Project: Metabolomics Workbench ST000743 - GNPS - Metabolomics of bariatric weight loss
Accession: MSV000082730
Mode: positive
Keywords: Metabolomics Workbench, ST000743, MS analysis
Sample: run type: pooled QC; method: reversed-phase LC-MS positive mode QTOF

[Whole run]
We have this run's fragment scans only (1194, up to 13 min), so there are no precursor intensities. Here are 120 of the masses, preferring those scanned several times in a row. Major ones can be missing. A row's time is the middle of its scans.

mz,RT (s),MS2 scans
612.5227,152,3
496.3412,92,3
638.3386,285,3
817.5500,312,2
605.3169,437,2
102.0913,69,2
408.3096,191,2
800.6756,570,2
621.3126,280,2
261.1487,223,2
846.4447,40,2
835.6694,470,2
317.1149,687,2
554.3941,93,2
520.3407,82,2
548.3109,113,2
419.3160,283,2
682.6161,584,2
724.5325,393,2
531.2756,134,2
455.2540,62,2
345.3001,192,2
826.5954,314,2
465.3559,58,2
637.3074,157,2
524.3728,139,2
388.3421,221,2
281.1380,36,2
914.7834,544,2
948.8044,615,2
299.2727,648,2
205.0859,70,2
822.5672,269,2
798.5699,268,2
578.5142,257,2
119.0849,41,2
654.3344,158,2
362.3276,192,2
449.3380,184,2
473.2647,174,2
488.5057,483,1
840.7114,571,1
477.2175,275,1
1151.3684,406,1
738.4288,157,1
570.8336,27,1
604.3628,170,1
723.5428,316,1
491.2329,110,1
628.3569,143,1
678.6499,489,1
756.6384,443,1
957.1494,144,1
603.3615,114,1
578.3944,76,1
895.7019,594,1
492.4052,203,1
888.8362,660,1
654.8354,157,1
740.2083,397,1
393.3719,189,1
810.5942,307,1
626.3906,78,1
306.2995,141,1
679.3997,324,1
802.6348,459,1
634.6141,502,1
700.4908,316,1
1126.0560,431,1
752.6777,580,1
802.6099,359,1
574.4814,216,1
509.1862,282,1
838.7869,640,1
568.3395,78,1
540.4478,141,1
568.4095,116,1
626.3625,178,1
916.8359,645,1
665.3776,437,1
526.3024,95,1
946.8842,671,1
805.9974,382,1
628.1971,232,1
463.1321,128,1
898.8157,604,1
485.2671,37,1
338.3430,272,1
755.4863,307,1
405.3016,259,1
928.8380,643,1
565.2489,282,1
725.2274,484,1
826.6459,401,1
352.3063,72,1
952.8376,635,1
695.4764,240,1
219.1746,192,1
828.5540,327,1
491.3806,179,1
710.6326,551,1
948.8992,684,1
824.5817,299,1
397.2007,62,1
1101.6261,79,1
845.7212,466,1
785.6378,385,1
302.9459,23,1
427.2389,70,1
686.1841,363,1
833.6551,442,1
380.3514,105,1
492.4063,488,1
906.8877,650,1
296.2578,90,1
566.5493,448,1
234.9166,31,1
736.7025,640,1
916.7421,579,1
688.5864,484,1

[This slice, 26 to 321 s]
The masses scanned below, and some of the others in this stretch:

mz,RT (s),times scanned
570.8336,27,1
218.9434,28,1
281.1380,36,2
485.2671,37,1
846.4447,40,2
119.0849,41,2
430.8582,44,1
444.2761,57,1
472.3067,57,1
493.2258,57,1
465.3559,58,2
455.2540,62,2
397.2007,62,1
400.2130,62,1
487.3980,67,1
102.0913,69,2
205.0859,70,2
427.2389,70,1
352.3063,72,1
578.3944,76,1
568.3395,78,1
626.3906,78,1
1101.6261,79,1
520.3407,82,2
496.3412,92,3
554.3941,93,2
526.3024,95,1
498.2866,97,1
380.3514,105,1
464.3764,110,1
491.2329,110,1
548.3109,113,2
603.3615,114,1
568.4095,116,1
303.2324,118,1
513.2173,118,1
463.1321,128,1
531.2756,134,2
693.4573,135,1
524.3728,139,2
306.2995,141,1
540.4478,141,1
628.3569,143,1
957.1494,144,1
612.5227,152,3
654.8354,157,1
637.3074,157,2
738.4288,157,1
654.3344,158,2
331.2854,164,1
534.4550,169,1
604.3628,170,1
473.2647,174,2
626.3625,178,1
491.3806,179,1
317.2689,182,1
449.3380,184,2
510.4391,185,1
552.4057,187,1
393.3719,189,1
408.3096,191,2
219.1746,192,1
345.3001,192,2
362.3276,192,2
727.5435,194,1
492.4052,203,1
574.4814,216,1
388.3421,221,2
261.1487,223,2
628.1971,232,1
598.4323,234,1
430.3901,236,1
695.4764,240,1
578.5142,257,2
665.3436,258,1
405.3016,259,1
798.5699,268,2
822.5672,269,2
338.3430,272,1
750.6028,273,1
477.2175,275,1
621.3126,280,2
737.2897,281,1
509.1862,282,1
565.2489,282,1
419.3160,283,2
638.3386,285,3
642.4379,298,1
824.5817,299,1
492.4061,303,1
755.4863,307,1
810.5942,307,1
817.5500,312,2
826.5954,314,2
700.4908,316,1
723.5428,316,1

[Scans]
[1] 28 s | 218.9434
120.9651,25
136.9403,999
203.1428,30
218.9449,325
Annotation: Reads as inorganic or metal-containing ion.

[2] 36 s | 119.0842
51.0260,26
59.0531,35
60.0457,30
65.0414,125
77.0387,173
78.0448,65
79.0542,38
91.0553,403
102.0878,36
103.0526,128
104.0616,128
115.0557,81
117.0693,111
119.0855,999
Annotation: Low-mass fragments fit 117.0693 C9H9+, 79.0542 C6H7+, 77.0387 C6H5+. No confident formula. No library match.

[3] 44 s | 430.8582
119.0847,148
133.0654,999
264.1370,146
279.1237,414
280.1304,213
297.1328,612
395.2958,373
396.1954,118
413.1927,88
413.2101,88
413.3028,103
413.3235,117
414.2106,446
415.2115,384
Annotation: Low-mass fragments fit 119.0847 C9H11+. No confident formula. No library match.

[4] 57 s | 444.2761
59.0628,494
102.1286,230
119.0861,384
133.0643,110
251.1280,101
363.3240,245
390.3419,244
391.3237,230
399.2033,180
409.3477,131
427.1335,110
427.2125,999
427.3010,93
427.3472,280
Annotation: Low-mass fragments fit 119.0861 C9H11+, 102.1286 C6H16N+. No confident formula. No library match.

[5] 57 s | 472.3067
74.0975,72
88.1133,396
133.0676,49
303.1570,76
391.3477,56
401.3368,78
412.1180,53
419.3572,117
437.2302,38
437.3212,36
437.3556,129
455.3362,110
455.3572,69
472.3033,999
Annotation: No confident formula. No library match.

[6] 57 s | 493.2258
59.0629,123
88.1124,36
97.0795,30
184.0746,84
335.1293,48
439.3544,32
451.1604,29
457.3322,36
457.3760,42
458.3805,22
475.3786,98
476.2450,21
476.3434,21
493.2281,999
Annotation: Low-mass fragments fit 88.1124 C5H14N+. No confident formula. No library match.

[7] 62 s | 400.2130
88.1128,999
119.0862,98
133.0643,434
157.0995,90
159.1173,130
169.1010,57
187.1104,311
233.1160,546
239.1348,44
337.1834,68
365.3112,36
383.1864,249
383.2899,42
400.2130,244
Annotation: Best ion formula, uncertain: C23H30NO5+.
Peaks:
  400.2130 = C23H30NO5+ (precursor)
  383.1864 = C23H27O5+ loss of NH3
  233.1160 = C14H17O3+
  169.1010 = C13H13+
  159.1173 = C12H15+
  133.0643 = C9H9O+
  119.0862 = C9H11+

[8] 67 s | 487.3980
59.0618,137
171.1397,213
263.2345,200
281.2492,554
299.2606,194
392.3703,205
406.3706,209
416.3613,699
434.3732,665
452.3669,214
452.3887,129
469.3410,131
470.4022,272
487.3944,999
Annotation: No confident formula. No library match.

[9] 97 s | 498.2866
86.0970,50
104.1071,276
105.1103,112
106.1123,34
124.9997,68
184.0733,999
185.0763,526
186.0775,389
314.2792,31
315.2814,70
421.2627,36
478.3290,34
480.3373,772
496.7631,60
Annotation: Tentatively the lipid PC 14:0;O (C22H44NO9P, [M+H]+).

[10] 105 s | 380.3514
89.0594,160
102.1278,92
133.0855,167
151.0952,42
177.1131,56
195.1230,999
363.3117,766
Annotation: Low-mass fragments fit 102.1278 C6H16N+, 89.0594 C4H9O2+. Often a marker: 89.0594 (polyethylene glycol unit); isomers are possible. No confident formula. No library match.

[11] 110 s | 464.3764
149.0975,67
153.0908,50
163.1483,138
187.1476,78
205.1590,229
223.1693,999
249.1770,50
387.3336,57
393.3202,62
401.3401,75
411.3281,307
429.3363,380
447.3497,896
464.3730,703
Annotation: Likely formula C28H46O4 ([M+NH4]+, ion C28H50NO4+).
Peaks:
  464.3730 = C28H50NO4+ (precursor)
  429.3363 = C28H45O3+ loss of H2O + NH3
  411.3281 = C28H43O2+ loss of 2 H2O + NH3
  401.3401 = C27H45O2+ loss of CH5NO2
  223.1693 = C14H23O2+
  205.1590 = C14H21O+
  187.1476 = C14H19+
  163.1483 = C12H19+
  153.0908 = C9H13O2+

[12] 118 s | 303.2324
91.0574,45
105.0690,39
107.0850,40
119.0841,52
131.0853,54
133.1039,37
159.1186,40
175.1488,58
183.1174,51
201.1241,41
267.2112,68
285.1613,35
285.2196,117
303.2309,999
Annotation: The ion is C20H31O2+.

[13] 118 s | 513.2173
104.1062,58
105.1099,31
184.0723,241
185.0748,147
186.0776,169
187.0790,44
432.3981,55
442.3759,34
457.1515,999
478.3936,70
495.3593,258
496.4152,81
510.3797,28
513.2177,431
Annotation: Neutral losses: C4H8 to 457.1515. Low-mass fragments fit 104.1062 C5H14NO+. No confident formula. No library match.

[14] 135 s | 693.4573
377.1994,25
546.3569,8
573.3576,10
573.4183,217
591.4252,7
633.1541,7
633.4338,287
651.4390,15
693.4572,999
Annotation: Likely formula C34H70O11 ([M+K]+, ion C34H70KO11+). Another ion of the same compound would help confirm this.
Peaks:
  693.4572 = C34H70KO11+ (precursor)
  633.4338 = C32H66KO9+ loss of C2H4O2

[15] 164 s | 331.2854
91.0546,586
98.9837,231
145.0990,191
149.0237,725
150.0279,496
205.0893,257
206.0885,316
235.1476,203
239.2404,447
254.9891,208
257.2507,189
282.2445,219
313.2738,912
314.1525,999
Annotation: The ion is C19H39O4+.

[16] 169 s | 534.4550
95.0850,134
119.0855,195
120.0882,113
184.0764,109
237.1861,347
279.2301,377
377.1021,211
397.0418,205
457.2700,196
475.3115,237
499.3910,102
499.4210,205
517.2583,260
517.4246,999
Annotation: Low-mass fragments fit 119.0855 C9H11+, 95.0850 C7H11+. No confident formula. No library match.

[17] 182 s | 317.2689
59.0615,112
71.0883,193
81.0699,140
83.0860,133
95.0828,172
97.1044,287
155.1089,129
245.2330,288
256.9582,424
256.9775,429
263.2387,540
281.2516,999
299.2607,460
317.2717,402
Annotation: The ion is C18H37O4+. A better scan would help confirm this.

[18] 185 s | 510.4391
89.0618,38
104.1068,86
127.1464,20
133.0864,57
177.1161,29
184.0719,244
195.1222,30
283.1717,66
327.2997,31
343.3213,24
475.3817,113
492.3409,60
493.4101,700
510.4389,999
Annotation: Neutral losses: NH3 to 493.4101. Low-mass fragments fit 133.0864 C6H13O3+, 104.1068 C5H14NO+. No confident formula. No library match.

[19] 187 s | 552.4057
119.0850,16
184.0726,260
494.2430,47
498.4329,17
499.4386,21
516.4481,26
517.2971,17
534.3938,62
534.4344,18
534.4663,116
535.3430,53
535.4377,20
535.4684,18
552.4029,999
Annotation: Likely formula C28H58NO7P ([M+H]+, ion C28H59NO7P+). Class: Glycerophospholipids.
Peaks:
  552.4029 = C28H59NO7P+ (precursor)
  534.3938 = C28H57NO6P+ loss of H2O
  184.0726 = C5H15NO4P+
  119.0850 = C9H11+

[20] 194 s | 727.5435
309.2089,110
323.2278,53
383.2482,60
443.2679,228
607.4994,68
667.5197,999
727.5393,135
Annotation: Neutral losses: C2H4O2 to 667.5197. Tentative formulas, best first: C47H71N2O4+ 0.11. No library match.

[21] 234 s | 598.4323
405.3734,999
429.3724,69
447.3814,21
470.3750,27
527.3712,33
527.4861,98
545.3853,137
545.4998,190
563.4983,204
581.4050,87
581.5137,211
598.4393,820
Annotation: Tentative formulas, best first: C33H60NO8+ 0.66. The first would be C33H56O8 as [M+NH4]+. Assuming C33H60NO8+: peaks explained: 581.4050 C33H57O8+, 545.3853 C33H53O6+, 429.3724 C29H49O2+, 405.3734 C27H49O2+. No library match.

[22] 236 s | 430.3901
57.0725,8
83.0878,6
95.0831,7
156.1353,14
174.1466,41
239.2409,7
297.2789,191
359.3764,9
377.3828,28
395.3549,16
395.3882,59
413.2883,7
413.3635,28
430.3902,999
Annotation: The ion is C25H52NO4+. Class: Fatty Acyls. A better scan would help confirm this.
Peaks:
  430.3902 = C25H52NO4+ (precursor)
  413.3635 = C25H49O4+ loss of NH3
  297.2789 = C19H37O2+

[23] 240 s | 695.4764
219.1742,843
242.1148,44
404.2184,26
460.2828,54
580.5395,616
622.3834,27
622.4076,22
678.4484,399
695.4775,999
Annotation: Best ion formula, uncertain: C40H63N4O6+.
Peaks:
  695.4775 = C40H63N4O6+ (precursor)
  678.4484 = C40H60N3O6+ loss of NH3
  219.1742 = C15H23O+

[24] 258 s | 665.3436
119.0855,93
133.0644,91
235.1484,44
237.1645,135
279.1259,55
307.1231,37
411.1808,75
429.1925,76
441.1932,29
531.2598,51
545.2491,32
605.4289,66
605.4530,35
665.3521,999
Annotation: Low-mass fragments fit 119.0855 C9H11+. No confident formula. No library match.

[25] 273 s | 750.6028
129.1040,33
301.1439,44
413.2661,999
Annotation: Tentative formulas, best first: C41H85NO8P+ 0.60. The first would be C41H84NO8P as [M+H]+. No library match.

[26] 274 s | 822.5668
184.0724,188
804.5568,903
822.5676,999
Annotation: Probably PC 38:6;O, C46H80NO9P, as [M+H]+.
Peaks:
  822.5676 = C46H81NO9P+ (precursor)
  804.5568 = C46H79NO8P+ loss of H2O
  184.0724 = C5H15NO4P+

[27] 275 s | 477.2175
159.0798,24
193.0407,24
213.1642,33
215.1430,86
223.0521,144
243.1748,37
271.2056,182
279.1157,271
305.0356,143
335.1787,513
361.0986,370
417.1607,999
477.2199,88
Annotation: Tentative formulas, best first: C31H29N2O3+ 0.11. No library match.

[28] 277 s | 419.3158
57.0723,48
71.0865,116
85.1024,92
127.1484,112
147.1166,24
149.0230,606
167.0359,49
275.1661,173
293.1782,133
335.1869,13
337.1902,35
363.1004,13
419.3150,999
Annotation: Low-mass fragments fit 127.1484 C9H19+. Tentative formulas, best first: C26H43O4+ 0.20. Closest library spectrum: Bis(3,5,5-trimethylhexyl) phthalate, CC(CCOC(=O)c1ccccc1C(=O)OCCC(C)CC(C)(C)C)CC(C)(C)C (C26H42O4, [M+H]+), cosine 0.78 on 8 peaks; too weak to name it.

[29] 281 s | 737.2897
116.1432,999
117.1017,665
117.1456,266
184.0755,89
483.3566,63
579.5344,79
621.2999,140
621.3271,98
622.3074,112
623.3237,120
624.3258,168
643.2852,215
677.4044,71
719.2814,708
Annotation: Low-mass fragments fit 117.1017 C5H13N2O+, 116.1432 C7H18N+. Tentative formulas, best first: C41H48ClN2NaO5P+ 0.12. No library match.

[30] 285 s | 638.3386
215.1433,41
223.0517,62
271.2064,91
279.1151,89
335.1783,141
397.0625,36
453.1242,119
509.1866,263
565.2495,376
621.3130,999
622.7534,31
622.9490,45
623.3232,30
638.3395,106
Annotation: Best ion formula, uncertain: C33H54NO7P2+.
Peaks:
  638.3395 = C33H54NO7P2+ (precursor)
  621.3130 = C33H51O7P2+ loss of NH3
  565.2495 = C29H43O7P2+ loss of C4H11N
  509.1866 = C25H35O7P2+
  453.1242 = C21H27O7P2+
  279.1151 = C15H20O3P+
  271.2064 = C19H27O+
  223.0517 = C11H12O3P+
  215.1433 = C15H19O+
Structure candidates for C33H50O7P2 [M+NH4]+, most likely first:
  CC(C)(C)c1ccc(OP2OCC3(CO2)COP(=O)(Oc2ccc(C(C)(C)C)cc2C(C)(C)C)OC3)c(C(C)(C)C)c1 (39%)
  something else (61%)

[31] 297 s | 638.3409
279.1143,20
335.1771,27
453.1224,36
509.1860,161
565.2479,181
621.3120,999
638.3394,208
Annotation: Best ion formula, uncertain: C33H54NO7P2+.
Peaks:
  638.3394 = C33H54NO7P2+ (precursor)
  621.3120 = C33H51O7P2+ loss of NH3
  565.2479 = C29H43O7P2+ loss of C4H11N
  509.1860 = C25H35O7P2+
Structure candidates for C33H50O7P2 [M+NH4]+, most likely first:
  CC(C)(C)c1ccc(OP2OCC3(CO2)COP(=O)(Oc2ccc(C(C)(C)C)cc2C(C)(C)C)OC3)c(C(C)(C)C)c1 (39%)
  something else (61%)

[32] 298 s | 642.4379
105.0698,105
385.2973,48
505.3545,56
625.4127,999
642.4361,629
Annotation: Best ion formula, uncertain: C38H60NO7+.
Peaks:
  642.4361 = C38H60NO7+ (precursor)
  625.4127 = C38H57O7+ loss of NH3
  505.3545 = C30H49O6+
  105.0698 = C8H9+
Structure candidates for C38H56O7 [M+NH4]+, most likely first:
  CCCCCCCCCCCCCCCC(=O)OCC(O)C1OC(c2ccc(C)cc2)OC2COC(c3ccc(C)cc3)OC21 (in silico) (10%)
  something else (90%)

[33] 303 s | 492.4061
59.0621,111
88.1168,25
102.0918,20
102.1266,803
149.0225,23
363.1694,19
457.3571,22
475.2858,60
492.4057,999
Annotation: Best ion formula, uncertain: C30H54NO4+. A better scan would help confirm this.

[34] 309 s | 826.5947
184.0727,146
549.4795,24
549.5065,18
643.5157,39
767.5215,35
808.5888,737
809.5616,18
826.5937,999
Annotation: Likely formula C46H84NO9P ([M+H]+, ion C46H85NO9P+).
Peaks:
  826.5937 = C46H85NO9P+ (precursor)
  808.5888 = C46H83NO8P+ loss of H2O
  767.5215 = C43H76O9P+ loss of C3H9N
  184.0727 = C5H15NO4P+

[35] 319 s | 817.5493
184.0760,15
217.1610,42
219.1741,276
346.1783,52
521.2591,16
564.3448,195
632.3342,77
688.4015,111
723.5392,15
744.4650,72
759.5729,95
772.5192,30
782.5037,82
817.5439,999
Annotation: Likely formula C48H69N3O7 ([M+NH4]+, ion C48H73N4O7+). Class: Benzene and substituted derivatives.
Peaks:
  817.5439 = C48H73N4O7+ (precursor)
  632.3342 = C36H46N3O7+
  564.3448 = C33H46N3O5+
  219.1741 = C15H23O+
  184.0760 = C12H10NO+
Structure candidates for C48H69N3O7 [M+NH4]+, most likely first:
  CC(C)(C)c1cc(Cn2c(=O)n(Cc3cc(C(C)(C)C)c(O)c(C(C)(C)C)c3)c(=O)n(C(O)c3cc(C(C)(C)C)c(O)c(C(C)(C)C)c3)c2=O)cc(C(C)(C)C)c1O (in silico) (12%)
  CC(C)(C)c1cc(Cn2c(=O)n(Cc3cc(C(C)(C)C)c(O)c(C(C)(C)C)c3)c(=O)n(Cc3cc(C(C)(C)C)c(O)c(C(C)(C)CO)c3)c2=O)cc(C(C)(C)C)c1O (in silico) (4%)
  something else (84%)

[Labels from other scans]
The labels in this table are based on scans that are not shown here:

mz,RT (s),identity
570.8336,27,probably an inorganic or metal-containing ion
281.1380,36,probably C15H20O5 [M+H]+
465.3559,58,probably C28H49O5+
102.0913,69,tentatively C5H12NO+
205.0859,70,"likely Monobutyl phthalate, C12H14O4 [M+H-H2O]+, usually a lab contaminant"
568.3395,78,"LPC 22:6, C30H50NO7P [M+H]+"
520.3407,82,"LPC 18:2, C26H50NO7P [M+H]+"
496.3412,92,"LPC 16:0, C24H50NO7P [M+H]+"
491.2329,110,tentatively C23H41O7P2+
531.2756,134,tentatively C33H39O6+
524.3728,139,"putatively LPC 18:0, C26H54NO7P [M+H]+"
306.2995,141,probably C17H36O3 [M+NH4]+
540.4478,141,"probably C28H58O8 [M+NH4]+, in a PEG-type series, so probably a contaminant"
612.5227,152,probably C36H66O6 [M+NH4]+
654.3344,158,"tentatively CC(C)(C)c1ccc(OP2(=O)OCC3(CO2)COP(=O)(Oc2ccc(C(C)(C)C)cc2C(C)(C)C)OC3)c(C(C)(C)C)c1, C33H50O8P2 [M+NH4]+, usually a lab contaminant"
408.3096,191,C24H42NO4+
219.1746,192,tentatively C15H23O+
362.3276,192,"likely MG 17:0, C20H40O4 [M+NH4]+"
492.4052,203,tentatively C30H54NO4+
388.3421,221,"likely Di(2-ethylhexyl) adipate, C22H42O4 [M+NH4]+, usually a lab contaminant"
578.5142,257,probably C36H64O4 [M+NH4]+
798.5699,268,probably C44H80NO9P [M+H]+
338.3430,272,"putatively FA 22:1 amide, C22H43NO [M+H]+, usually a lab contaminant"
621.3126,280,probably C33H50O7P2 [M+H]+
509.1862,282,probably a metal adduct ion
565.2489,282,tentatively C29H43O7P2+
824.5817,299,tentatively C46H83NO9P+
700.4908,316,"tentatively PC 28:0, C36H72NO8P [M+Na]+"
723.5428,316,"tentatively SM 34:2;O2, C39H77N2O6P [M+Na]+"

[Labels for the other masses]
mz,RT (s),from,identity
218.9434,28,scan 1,probably an inorganic or metal-containing ion
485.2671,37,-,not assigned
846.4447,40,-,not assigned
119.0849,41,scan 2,not assigned
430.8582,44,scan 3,not assigned
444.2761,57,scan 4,not assigned
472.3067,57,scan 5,not assigned
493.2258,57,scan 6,not assigned
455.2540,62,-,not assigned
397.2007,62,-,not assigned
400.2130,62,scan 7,tentatively C23H30NO5+
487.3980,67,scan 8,not assigned
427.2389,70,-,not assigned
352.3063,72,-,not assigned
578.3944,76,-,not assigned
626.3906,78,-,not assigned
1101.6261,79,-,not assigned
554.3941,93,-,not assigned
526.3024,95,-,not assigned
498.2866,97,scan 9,"tentatively PC 14:0;O, C22H44NO9P [M+H]+"
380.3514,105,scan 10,not assigned
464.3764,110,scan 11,probably C28H46O4 [M+NH4]+
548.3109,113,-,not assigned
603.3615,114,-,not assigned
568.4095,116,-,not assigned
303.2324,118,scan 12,probably C20H31O2+
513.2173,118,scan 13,not assigned
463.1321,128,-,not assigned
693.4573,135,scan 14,probably C34H70O11 [M+K]+
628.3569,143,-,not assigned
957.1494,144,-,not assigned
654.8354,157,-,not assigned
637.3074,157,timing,"probably [M+H]+ of the molecule that gives 654.3344 (C33H50O8P2), usually a lab contaminant"
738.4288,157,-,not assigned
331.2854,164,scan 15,probably C19H39O4+
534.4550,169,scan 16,not assigned
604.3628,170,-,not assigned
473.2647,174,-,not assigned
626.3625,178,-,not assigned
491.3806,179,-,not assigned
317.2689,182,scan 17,probably C18H37O4+
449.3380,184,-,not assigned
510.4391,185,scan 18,not assigned
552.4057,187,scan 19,probably C28H58NO7P [M+H]+
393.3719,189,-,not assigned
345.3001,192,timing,probably [M+H]+ of the molecule that gives 362.3276 (likely MG 17:0)
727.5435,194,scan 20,not assigned
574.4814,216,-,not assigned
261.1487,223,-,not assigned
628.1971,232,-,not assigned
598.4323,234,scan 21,not assigned
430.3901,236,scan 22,probably C25H52NO4+
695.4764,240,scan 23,tentatively C40H63N4O6+
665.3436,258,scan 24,not assigned
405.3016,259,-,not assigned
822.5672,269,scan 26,"likely PC 38:6;O, C46H80NO9P [M+H]+"
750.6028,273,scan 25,not assigned
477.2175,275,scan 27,not assigned
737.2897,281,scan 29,not assigned
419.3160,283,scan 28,not assigned
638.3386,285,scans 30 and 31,tentatively C33H54NO7P2+
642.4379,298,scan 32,tentatively C38H60NO7+
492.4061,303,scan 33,tentatively C30H54NO4+
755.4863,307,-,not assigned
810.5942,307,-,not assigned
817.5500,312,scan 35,probably C48H69N3O7 [M+NH4]+
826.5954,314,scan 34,probably C46H84NO9P [M+H]+

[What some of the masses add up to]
- At 158 s, 2 masses probably come from one molecule, tentatively CC(C)(C)c1ccc(OP2(=O)OCC3(CO2)COP(=O)(Oc2ccc(C(C)(C)C)cc2C(C)(C)C)OC3)c(C(C)(C)C)c1 (C33H50O8P2), usually a lab contaminant: 654.3344 [M+NH4]+ and 637.3074 [M+H]+.
- At 192 s, 2 masses probably come from one molecule, likely MG 17:0 (C20H40O4): 362.3276 [M+NH4]+ and 345.3001 [M+H]+.